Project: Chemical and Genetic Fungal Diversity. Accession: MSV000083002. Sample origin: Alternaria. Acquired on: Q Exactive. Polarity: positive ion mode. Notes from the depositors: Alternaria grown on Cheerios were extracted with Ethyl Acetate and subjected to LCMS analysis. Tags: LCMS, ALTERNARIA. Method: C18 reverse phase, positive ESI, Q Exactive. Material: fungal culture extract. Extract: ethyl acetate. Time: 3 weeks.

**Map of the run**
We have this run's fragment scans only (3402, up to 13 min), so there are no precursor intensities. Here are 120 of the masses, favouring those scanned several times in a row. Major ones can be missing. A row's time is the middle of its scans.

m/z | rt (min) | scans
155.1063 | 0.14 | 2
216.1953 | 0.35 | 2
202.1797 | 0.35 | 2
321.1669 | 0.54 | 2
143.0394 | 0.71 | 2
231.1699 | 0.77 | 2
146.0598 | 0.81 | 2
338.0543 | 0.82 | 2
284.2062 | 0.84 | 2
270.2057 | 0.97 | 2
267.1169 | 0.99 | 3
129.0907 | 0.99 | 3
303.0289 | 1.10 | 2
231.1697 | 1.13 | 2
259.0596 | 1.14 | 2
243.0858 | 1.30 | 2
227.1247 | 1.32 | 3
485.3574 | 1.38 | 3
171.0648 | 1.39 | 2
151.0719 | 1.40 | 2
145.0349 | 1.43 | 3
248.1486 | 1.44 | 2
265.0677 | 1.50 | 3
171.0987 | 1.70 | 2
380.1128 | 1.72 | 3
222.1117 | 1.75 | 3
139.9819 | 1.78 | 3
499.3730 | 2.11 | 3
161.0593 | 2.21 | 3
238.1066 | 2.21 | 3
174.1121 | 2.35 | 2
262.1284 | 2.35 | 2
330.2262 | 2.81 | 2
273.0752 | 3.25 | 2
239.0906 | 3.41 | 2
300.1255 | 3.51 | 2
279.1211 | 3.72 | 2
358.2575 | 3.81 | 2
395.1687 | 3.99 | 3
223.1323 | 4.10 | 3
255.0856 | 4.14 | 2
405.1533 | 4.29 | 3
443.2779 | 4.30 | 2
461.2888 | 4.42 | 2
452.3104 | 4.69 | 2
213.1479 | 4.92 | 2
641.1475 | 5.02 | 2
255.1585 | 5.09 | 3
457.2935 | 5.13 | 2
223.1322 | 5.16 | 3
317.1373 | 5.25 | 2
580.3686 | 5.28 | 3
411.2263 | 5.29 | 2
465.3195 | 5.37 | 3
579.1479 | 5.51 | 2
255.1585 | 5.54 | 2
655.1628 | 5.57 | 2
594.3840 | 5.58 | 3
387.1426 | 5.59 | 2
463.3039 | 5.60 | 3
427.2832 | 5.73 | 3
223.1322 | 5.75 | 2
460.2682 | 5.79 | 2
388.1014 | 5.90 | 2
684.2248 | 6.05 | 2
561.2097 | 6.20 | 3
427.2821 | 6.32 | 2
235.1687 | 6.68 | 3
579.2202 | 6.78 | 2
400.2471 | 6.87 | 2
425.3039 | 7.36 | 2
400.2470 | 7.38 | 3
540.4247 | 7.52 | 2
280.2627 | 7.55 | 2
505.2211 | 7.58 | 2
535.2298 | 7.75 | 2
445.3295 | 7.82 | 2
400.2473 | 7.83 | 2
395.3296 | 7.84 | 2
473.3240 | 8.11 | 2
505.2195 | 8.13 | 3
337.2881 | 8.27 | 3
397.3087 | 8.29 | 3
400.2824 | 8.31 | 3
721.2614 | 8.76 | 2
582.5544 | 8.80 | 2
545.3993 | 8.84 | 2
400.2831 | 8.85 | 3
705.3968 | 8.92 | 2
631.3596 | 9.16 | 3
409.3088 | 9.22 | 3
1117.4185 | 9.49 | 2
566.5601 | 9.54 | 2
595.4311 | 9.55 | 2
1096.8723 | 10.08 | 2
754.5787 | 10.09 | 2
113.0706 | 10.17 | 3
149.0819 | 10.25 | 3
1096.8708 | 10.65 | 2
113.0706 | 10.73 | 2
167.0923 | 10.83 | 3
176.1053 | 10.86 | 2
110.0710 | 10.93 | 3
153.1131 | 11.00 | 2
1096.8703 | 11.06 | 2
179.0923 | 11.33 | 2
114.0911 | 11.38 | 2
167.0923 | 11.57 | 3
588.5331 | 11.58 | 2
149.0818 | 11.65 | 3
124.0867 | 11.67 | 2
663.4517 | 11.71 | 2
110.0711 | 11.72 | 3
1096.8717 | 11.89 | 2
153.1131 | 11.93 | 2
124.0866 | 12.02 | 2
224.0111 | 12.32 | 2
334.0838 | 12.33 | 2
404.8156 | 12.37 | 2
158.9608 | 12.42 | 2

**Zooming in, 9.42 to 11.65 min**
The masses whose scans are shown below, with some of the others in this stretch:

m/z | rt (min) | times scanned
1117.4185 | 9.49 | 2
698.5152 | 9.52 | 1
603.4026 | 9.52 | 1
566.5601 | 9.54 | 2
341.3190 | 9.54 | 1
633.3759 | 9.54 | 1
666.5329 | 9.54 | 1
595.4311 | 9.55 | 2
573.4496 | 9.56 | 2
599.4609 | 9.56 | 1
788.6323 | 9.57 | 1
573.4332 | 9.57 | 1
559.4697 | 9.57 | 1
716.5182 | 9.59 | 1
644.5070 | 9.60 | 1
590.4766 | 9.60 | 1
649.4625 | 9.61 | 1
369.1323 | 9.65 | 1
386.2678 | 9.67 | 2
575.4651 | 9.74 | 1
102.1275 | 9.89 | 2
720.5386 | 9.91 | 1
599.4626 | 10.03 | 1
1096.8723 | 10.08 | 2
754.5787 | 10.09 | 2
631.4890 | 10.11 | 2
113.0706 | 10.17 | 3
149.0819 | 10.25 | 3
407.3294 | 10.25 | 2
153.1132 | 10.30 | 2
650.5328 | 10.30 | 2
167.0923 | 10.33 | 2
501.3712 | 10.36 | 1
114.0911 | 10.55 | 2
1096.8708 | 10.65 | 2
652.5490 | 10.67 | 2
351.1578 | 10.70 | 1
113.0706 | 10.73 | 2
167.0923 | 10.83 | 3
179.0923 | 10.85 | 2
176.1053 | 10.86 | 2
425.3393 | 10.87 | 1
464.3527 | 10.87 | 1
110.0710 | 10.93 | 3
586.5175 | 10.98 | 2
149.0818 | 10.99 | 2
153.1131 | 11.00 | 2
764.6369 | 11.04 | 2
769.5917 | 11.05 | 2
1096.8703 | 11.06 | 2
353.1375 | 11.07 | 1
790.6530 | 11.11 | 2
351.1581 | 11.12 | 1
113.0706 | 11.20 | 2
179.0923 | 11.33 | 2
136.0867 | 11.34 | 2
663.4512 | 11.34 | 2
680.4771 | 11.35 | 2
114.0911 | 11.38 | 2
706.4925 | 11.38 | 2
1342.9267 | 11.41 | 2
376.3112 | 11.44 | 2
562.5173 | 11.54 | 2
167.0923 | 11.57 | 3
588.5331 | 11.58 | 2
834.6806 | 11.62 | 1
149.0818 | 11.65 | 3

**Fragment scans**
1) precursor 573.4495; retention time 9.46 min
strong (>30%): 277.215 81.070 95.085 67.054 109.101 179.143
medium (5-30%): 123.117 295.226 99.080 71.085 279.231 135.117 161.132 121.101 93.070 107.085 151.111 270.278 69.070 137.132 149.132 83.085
Best ion formula, uncertain: C36H61O5+. (p = 0.55).
Peak assignments:
- 67.054 = C5H7+
- 69.070 = C5H9+
- 71.085 = C5H11+
- 81.070 = C6H9+
- 83.085 = C6H11+
- 93.070 = C7H9+
- 95.085 = C7H11+
- 99.080 = C6H11O+
- 107.085 = C8H11+
- 109.101 = C8H13+
- 121.101 = C9H13+
- 123.117 = C9H15+
- 135.117 = C10H15+
- 137.132 = C10H17+
- 149.132 = C11H17+
- 151.111 = C10H15O+
- 161.132 = C12H17+
- 179.143 = C12H19O+
- 277.215 = C18H29O2+
- 279.231 = C18H31O2+
- 295.226 = C18H31O3+

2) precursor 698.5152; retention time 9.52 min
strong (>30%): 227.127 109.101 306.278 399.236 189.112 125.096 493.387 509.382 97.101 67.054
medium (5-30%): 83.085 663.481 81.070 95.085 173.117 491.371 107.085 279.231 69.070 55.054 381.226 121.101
Composition C39H72NO9+; not identified further. (p = 0.98). Likely class: Glycerolipids.
Peak assignments:
- 55.054 = C4H7+
- 67.054 = C5H7+
- 69.070 = C5H9+
- 81.070 = C6H9+
- 83.085 = C6H11+
- 95.085 = C7H11+
- 97.101 = C7H13+
- 107.085 = C8H11+
- 109.101 = C8H13+
- 121.101 = C9H13+
- 125.096 = C8H13O+
- 173.117 = C9H17O3+
- 189.112 = C9H17O4+
- 227.127 = C12H19O4+
- 279.231 = C18H31O2+
- 306.278 = C20H36NO+
- 381.226 = C21H33O6+
- 399.236 = C21H35O7+
- 491.371 = C30H51O5+
- 493.387 = C30H53O5+
- 509.382 = C30H53O6+
- 663.481 = C39H67O8+ (H2O + NH3 lost)

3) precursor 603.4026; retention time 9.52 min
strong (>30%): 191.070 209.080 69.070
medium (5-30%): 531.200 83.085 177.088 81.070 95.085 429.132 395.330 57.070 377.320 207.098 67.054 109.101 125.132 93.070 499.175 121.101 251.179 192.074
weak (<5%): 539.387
Best ion formula, uncertain: C39H55O5+. (p = 0.70).
Peak assignments:
- 57.070 = C4H9+
- 67.054 = C5H7+
- 69.070 = C5H9+
- 81.070 = C6H9+
- 83.085 = C6H11+
- 93.070 = C7H9+
- 95.085 = C7H11+
- 109.101 = C8H13+
- 121.101 = C9H13+
- 125.132 = C9H17+
- 191.070 = C11H11O3+
- 209.080 = C11H13O4+
- 251.179 = C19H23+
- 377.320 = C28H41+
- 395.330 = C28H43O+
- 539.387 = C38H51O2+ (CH2O2 + H2O lost)

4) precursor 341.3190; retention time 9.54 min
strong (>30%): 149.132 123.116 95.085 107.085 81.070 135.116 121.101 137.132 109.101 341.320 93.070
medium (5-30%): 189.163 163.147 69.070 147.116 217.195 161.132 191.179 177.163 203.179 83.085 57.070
Composition C25H41+; not identified further. (p = 1.00).
Peak assignments:
- 57.070 = C4H9+
- 69.070 = C5H9+
- 81.070 = C6H9+
- 83.085 = C6H11+
- 93.070 = C7H9+
- 95.085 = C7H11+
- 107.085 = C8H11+
- 109.101 = C8H13+
- 121.101 = C9H13+
- 123.116 = C9H15+
- 135.116 = C10H15+
- 137.132 = C10H17+
- 147.116 = C11H15+
- 149.132 = C11H17+
- 161.132 = C12H17+
- 163.147 = C12H19+
- 177.163 = C13H21+
- 189.163 = C14H21+
- 191.179 = C14H23+
- 203.179 = C15H23+
- 217.195 = C16H25+
- 341.320 = C25H41+ (precursor)

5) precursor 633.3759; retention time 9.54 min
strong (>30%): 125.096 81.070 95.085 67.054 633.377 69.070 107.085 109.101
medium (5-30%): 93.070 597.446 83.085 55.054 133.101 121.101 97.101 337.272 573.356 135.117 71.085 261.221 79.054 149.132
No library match. Tentative formulas, best first: C39H53O7+ 0.88. If right, neutral C39H52O7, [M+H]+. If C39H53O7+: assigned product ions: 573.356 C37H49O5+, 337.272 C21H37O3+, 261.221 C18H29O+, 149.132 C11H17+, 135.117 C10H15+, 133.101 C10H13+, 125.096 C8H13O+, 121.101 C9H13+, 109.101 C8H13+, 107.085 C8H11+, 97.101 C7H13+, 95.085 C7H11+, 93.070 C7H9+, 83.085 C6H11+, 81.070 C6H9+, 79.054 C6H7+, 71.085 C5H11+, 69.070 C5H9+, 67.054 C5H7+, 55.054 C4H7+. Mass differences fit C2H4O2 to 573.356.

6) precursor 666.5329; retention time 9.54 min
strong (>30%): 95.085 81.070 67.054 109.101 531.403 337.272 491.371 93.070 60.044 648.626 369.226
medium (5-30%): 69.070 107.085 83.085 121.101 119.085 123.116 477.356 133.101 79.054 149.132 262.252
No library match. No confident formula. Fragments with one fitting formula: 149.132 C11H17+, 133.101 C10H13+, 123.116 C9H15+, 121.101 C9H13+, 119.085 C9H11+, 109.101 C8H13+, 107.085 C8H11+, 95.085 C7H11+, 93.070 C7H9+, 83.085 C6H11+, 81.070 C6H9+, 79.054 C6H7+, 69.070 C5H9+, 67.054 C5H7+, 60.044 C2H6NO+.

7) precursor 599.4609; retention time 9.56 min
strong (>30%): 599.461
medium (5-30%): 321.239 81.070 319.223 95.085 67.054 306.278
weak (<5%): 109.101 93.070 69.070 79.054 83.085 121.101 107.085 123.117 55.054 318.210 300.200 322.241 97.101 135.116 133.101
Best ion formula, uncertain: C36H64NaO5+.
Peak assignments:
- 55.054 = C4H7+
- 67.054 = C5H7+
- 69.070 = C5H9+
- 79.054 = C6H7+
- 81.070 = C6H9+
- 83.085 = C6H11+
- 93.070 = C7H9+
- 95.085 = C7H11+
- 97.101 = C7H13+
- 107.085 = C8H11+
- 109.101 = C8H13+
- 121.101 = C9H13+
- 123.117 = C9H15+
- 133.101 = C10H13+
- 135.116 = C10H15+
- 319.223 = C18H32NaO3+
- 321.239 = C18H34NaO3+
- 599.461 = C36H64NaO5+ (precursor)

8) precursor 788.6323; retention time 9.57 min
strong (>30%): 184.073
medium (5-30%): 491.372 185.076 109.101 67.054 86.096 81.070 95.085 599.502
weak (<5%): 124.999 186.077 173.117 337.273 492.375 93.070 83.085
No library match. No confident formula. Fragments with one fitting formula: 109.101 C8H13+, 95.085 C7H11+, 86.096 C5H12N+, 81.070 C6H9+, 67.054 C5H7+.

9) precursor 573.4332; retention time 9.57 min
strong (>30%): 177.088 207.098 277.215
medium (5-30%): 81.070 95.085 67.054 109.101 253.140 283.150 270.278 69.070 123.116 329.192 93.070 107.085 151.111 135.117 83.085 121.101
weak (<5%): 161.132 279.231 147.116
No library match. No confident formula. Fragments with one fitting formula: 151.111 C10H15O+, 135.117 C10H15+, 123.116 C9H15+, 121.101 C9H13+, 109.101 C8H13+, 107.085 C8H11+, 95.085 C7H11+, 93.070 C7H9+, 83.085 C6H11+, 81.070 C6H9+, 69.070 C5H9+, 67.054 C5H7+.

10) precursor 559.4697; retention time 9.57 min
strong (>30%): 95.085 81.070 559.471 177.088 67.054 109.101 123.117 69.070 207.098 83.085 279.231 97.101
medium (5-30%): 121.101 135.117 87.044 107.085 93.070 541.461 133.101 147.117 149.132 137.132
Best ion formula, uncertain: C36H63O4+. (p = 0.82).
Peak assignments:
- 67.054 = C5H7+
- 69.070 = C5H9+
- 81.070 = C6H9+
- 83.085 = C6H11+
- 87.044 = C4H7O2+
- 93.070 = C7H9+
- 95.085 = C7H11+
- 97.101 = C7H13+
- 107.085 = C8H11+
- 109.101 = C8H13+
- 121.101 = C9H13+
- 123.117 = C9H15+
- 133.101 = C10H13+
- 135.117 = C10H15+
- 137.132 = C10H17+
- 147.117 = C11H15+
- 149.132 = C11H17+
- 279.231 = C18H31O2+
- 541.461 = C36H61O3+ (H2O lost)
- 559.471 = C36H63O4+ (precursor)

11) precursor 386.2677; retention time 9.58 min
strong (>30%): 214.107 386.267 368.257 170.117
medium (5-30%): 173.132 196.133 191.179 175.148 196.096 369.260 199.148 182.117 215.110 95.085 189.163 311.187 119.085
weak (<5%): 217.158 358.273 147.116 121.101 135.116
Likely formula C24H35NO3 ([M+H]+, ion C24H36NO3+). (p = 0.92).
Peak assignments:
- 95.085 = C7H11+
- 119.085 = C9H11+
- 147.116 = C11H15+
- 170.117 = C9H16NO2+
- 173.132 = C13H17+
- 175.148 = C13H19+
- 182.117 = C10H16NO2+
- 189.163 = C14H21+
- 191.179 = C14H23+
- 196.096 = C10H14NO3+
- 196.133 = C11H18NO2+
- 199.148 = C15H19+
- 217.158 = C15H21O+
- 358.273 = C23H36NO2+ (CO lost)
- 368.257 = C24H34NO2+ (H2O lost)
- 386.267 = C24H36NO3+ (precursor)

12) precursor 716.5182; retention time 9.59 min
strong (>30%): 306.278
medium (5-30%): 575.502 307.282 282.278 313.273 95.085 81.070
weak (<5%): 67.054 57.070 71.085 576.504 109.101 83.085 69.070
[M+H]+ of PE 34:2, C39H74NO8P. (p = 0.94).
Peak assignments:
- 57.070 = C4H9+
- 67.054 = C5H7+
- 71.085 = C5H11+
- 81.070 = C6H9+
- 95.085 = C7H11+
- 282.278 = C18H36NO+
- 306.278 = C20H36NO+
- 313.273 = C19H37O3+
- 575.502 = C37H67O4+

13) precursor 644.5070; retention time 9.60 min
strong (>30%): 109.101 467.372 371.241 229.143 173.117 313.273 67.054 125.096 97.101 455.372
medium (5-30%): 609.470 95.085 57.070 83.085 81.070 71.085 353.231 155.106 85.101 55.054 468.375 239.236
Best ion formula, uncertain: C36H70NO8+.
Peak assignments:
- 55.054 = C4H7+
- 57.070 = C4H9+
- 67.054 = C5H7+
- 71.085 = C5H11+
- 81.070 = C6H9+
- 83.085 = C6H11+
- 85.101 = C6H13+
- 95.085 = C7H11+
- 97.101 = C7H13+
- 109.101 = C8H13+
- 125.096 = C8H13O+
- 155.106 = C9H15O2+
- 173.117 = C9H17O3+
- 229.143 = C12H21O4+
- 239.236 = C16H31O+
- 313.273 = C19H37O3+
- 353.231 = C20H33O5+
- 371.241 = C20H35O6+
- 455.372 = C27H51O5+
- 467.372 = C28H51O5+
- 609.470 = C36H65O7+ (H2O + NH3 lost)

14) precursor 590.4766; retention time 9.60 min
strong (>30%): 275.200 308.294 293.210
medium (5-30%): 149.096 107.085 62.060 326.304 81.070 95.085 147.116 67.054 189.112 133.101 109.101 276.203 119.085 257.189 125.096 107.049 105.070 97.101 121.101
Best ion formula, uncertain: C36H64NO5+. This scan alone may not settle the call. (p = 0.82).
Peak assignments:
- 67.054 = C5H7+
- 81.070 = C6H9+
- 95.085 = C7H11+
- 97.101 = C7H13+
- 105.070 = C8H9+
- 107.049 = C7H7O+
- 107.085 = C8H11+
- 109.101 = C8H13+
- 119.085 = C9H11+
- 121.101 = C9H13+
- 125.096 = C8H13O+
- 133.101 = C10H13+
- 147.116 = C11H15+
- 149.096 = C10H13O+
- 189.112 = C9H17O4+
- 257.189 = C18H25O+
- 275.200 = C18H27O2+
- 293.210 = C18H29O3+
- 308.294 = C20H38NO+
- 326.304 = C20H40NO2+

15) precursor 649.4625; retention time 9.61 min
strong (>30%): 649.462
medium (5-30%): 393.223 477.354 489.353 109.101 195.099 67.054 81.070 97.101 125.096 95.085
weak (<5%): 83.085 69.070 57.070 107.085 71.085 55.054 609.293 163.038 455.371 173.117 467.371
Likely formula C36H66O8 ([M+Na]+, ion C36H66NaO8+). (p = 0.94).
Peak assignments:
- 55.054 = C4H7+
- 57.070 = C4H9+
- 67.054 = C5H7+
- 69.070 = C5H9+
- 71.085 = C5H11+
- 81.070 = C6H9+
- 83.085 = C6H11+
- 95.085 = C7H11+
- 97.101 = C7H13+
- 107.085 = C8H11+
- 109.101 = C8H13+
- 125.096 = C8H13O+
- 163.038 = C9H7O3+
- 173.117 = C9H17O3+
- 195.099 = C9H16NaO3+
- 393.223 = C20H34NaO6+
- 455.371 = C27H51O5+
- 477.354 = C27H50NaO5+
- 489.353 = C28H50NaO5+
- 649.462 = C36H66NaO8+ (precursor)

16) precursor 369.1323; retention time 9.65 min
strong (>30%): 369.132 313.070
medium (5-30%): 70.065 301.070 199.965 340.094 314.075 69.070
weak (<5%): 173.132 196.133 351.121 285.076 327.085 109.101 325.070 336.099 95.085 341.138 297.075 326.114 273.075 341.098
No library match. No confident formula. Mass differences fit C4H8 to 313.070, C5H8 to 301.070. Fragments with one fitting formula: 173.132 C13H17+, 109.101 C8H13+, 95.085 C7H11+, 70.065 C4H8N+, 69.070 C5H9+. Often a marker: 70.065 (proline immonium); isomers are possible.

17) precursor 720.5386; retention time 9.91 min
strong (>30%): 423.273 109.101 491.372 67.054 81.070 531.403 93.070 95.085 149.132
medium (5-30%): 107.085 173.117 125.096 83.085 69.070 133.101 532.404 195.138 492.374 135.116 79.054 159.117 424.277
Likely formula C42H70O8 ([M+NH4]+, ion C42H74NO8+). (p = 0.76).
Peak assignments:
- 67.054 = C5H7+
- 69.070 = C5H9+
- 79.054 = C6H7+
- 81.070 = C6H9+
- 83.085 = C6H11+
- 93.070 = C7H9+
- 95.085 = C7H11+
- 107.085 = C8H11+
- 109.101 = C8H13+
- 125.096 = C8H13O+
- 133.101 = C10H13+
- 135.116 = C10H15+
- 149.132 = C11H17+
- 159.117 = C12H15+
- 173.117 = C9H17O3+
- 195.138 = C12H19O2+
- 423.273 = C24H39O6+
- 491.372 = C30H51O5+
- 531.403 = C33H55O5+

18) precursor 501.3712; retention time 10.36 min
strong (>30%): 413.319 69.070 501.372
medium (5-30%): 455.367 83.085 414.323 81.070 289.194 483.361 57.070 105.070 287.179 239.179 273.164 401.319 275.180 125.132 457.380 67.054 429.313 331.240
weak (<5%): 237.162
Best ion formula, uncertain: C35H49O2+. (p = 0.87).
Peak assignments:
- 57.070 = C4H9+
- 67.054 = C5H7+
- 69.070 = C5H9+
- 81.070 = C6H9+
- 83.085 = C6H11+
- 105.070 = C8H9+
- 125.132 = C9H17+
- 237.162 = C18H21+
- 239.179 = C18H23+
- 273.164 = C21H21+
- 287.179 = C22H23+
- 289.194 = C22H25+
- 331.240 = C25H31+
- 401.319 = C30H41+
- 413.319 = C31H41+ (C4H8O2 lost)
- 429.313 = C31H41O+ (C4H8O lost)
- 455.367 = C34H47+ (CH2O2 lost)
- 457.380 = C34H49+ (CO2 lost)
- 483.361 = C35H47O+ (H2O lost)
- 501.372 = C35H49O2+ (precursor)

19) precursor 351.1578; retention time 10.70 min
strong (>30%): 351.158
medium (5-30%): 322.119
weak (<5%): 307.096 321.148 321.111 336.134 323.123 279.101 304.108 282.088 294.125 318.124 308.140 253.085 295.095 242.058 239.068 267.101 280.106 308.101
Composition C22H23O4+; not identified further. (p = 0.99).
Peak assignments:
- 253.085 = C16H13O3+ (C6H10O lost)
- 267.101 = C17H15O3+ (C5H8O lost)
- 279.101 = C18H15O3+ (C4H8O lost)
- 282.088 = C17H14O4+•
- 294.125 = C19H18O3+•
- 295.095 = C18H15O4+ (C4H8 lost)
- 304.108 = C20H16O3+•
- 307.096 = C19H15O4+ (C3H8 lost)
- 321.111 = C20H17O4+ (C2H6 lost)
- 321.148 = C21H21O3+ (CH2O lost)
- 322.119 = C20H18O4+•
- 336.134 = C21H20O4+•
- 351.158 = C22H23O4+ (precursor)

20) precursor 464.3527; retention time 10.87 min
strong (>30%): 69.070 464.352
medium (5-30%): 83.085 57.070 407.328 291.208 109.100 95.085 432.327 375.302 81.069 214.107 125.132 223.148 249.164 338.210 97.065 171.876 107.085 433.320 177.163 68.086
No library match. Tentative formulas, best first: C31H46NO2+ 0.37. Fragments with one fitting formula: 125.132 C9H17+, 109.100 C8H13+, 107.085 C8H11+, 97.065 C6H9O+, 95.085 C7H11+, 83.085 C6H11+, 81.069 C6H9+, 69.070 C5H9+, 57.070 C4H9+.

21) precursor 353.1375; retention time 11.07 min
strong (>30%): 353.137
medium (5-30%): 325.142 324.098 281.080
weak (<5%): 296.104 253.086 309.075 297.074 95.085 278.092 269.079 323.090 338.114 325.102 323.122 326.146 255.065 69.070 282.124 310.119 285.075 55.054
Composition C21H21O5+; not identified further. (p = 1.00).
Peak assignments:
- 55.054 = C4H7+
- 69.070 = C5H9+
- 95.085 = C7H11+
- 253.086 = C16H13O3+
- 255.065 = C15H11O4+ (C6H10O lost)
- 269.079 = C16H13O4+ (C5H8O lost)
- 281.080 = C17H13O4+ (C4H8O lost)
- 285.075 = C16H13O5+ (C5H8 lost)
- 296.104 = C18H16O4+•
- 297.074 = C17H13O5+ (C4H8 lost)
- 309.075 = C18H13O5+ (C3H8 lost)
- 323.090 = C19H15O5+ (C2H6 lost)
- 324.098 = C19H16O5+•
- 325.142 = C20H21O4+ (CO lost)
- 338.114 = C20H18O5+•
- 353.137 = C21H21O5+ (precursor)

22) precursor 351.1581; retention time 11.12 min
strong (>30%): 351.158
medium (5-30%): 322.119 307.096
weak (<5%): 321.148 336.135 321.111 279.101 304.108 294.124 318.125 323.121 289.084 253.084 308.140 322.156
Composition C22H23O4+; not identified further. (p = 0.99).
Peak assignments:
- 279.101 = C18H15O3+ (C4H8O lost)
- 289.084 = C19H13O3+
- 294.124 = C19H18O3+•
- 304.108 = C20H16O3+•
- 307.096 = C19H15O4+ (C3H8 lost)
- 318.125 = C21H18O3+•
- 321.111 = C20H17O4+ (C2H6 lost)
- 321.148 = C21H21O3+ (CH2O lost)
- 322.119 = C20H18O4+•
- 336.135 = C21H20O4+•
- 351.158 = C22H23O4+ (precursor)

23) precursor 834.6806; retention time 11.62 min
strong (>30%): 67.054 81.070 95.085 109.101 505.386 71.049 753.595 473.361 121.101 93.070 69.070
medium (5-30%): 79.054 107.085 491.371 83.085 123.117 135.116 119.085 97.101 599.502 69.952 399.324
Best ion formula, uncertain: C50H92NO8+. (p = 0.56).
Peak assignments:
- 67.054 = C5H7+
- 69.070 = C5H9+
- 71.049 = C4H7O+
- 79.054 = C6H7+
- 81.070 = C6H9+
- 83.085 = C6H11+
- 93.070 = C7H9+
- 95.085 = C7H11+
- 97.101 = C7H13+
- 107.085 = C8H11+
- 109.101 = C8H13+
- 119.085 = C9H11+
- 121.101 = C9H13+
- 123.117 = C9H15+
- 135.116 = C10H15+
- 399.324 = C27H43O2+
- 473.361 = C30H49O4+
- 491.371 = C30H51O5+
- 505.386 = C31H53O5+
- 599.502 = C39H67O4+

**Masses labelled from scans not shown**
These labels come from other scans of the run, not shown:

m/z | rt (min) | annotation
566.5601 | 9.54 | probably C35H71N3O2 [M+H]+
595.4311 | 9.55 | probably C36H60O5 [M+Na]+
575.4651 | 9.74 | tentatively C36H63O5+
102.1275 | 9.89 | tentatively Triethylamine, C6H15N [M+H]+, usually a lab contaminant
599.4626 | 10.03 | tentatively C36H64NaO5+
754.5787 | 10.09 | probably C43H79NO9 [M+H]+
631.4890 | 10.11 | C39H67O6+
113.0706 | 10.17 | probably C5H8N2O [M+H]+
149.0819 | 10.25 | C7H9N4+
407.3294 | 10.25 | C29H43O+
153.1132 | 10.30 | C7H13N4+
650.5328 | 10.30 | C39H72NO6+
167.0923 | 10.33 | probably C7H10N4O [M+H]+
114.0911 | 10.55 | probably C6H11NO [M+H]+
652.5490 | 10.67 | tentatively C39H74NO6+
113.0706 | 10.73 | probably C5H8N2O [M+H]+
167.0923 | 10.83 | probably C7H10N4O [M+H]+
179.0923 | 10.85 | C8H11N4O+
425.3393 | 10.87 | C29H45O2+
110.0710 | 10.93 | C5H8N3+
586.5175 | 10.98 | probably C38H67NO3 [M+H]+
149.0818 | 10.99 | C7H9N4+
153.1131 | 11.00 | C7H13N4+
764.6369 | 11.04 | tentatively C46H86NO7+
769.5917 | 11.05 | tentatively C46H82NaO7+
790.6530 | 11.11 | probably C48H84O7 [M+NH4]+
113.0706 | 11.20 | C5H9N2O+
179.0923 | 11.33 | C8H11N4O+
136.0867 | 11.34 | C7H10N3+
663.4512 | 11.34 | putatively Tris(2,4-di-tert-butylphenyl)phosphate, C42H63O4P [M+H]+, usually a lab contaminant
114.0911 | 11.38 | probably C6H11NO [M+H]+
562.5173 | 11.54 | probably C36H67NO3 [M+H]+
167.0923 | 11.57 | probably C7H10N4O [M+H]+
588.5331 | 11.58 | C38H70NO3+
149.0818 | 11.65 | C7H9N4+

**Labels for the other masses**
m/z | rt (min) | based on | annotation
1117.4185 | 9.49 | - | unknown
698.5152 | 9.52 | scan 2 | C39H72NO9+
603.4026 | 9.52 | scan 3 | tentatively C39H55O5+
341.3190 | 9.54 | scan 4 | C25H41+
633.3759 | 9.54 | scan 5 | unknown
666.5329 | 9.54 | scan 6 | unknown
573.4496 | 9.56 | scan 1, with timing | probably [M+H]+ of the molecule that gives 595.4311 (C36H60O5)
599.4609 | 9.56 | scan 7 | tentatively C36H64NaO5+
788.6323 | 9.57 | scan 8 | unknown
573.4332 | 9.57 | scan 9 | unknown
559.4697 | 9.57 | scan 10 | tentatively C36H63O4+
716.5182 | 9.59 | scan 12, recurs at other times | PE 34:2, C39H74NO8P [M+H]+ (perhaps background, or a peak's tail)
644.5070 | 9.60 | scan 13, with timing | probably [M+NH4]+ of the molecule that gives 649.4625 (C36H66O8)
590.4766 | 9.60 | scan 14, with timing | probably [M+NH4]+ of the molecule that gives 595.4311 (C36H60O5)
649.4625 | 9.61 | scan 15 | probably C36H66O8 [M+Na]+
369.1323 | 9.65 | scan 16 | unknown
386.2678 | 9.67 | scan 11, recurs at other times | probably C24H35NO3 [M+H]+ (perhaps background, or a peak's tail)
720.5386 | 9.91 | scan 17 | probably C42H70O8 [M+NH4]+
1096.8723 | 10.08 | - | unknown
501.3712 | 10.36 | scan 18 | tentatively C35H49O2+
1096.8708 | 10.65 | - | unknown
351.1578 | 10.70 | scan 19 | C22H23O4+
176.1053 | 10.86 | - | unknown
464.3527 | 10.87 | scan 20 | unknown
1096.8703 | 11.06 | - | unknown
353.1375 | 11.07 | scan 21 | C21H21O5+
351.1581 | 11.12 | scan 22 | C22H23O4+
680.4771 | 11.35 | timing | probably [M+NH4]+ of the molecule that gives 663.4512 (putatively Tris(2,4-di-tert-butylphenyl)phosphate), usually a lab contaminant
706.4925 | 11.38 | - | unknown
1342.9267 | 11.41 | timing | probably [2M+NH4]+ of the molecule that gives 663.4512 (putatively Tris(2,4-di-tert-butylphenyl)phosphate), usually a lab contaminant
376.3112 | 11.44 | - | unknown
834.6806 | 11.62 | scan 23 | tentatively C50H92NO8+

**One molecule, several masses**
- At 9.55 min, 3 masses probably come from one molecule, C36H60O5: 595.4311 [M+Na]+, 573.4496 [M+H]+ and 590.4766 [M+NH4]+.
- At 9.61 min, 2 masses probably come from one molecule, C36H66O8: 649.4625 [M+Na]+ and 644.5070 [M+NH4]+.
- At 11.34 min, 3 masses probably come from one molecule, putatively Tris(2,4-di-tert-butylphenyl)phosphate (C42H63O4P), usually a lab contaminant: 663.4512 [M+H]+, 680.4771 [M+NH4]+ and 1342.9267 [2M+NH4]+.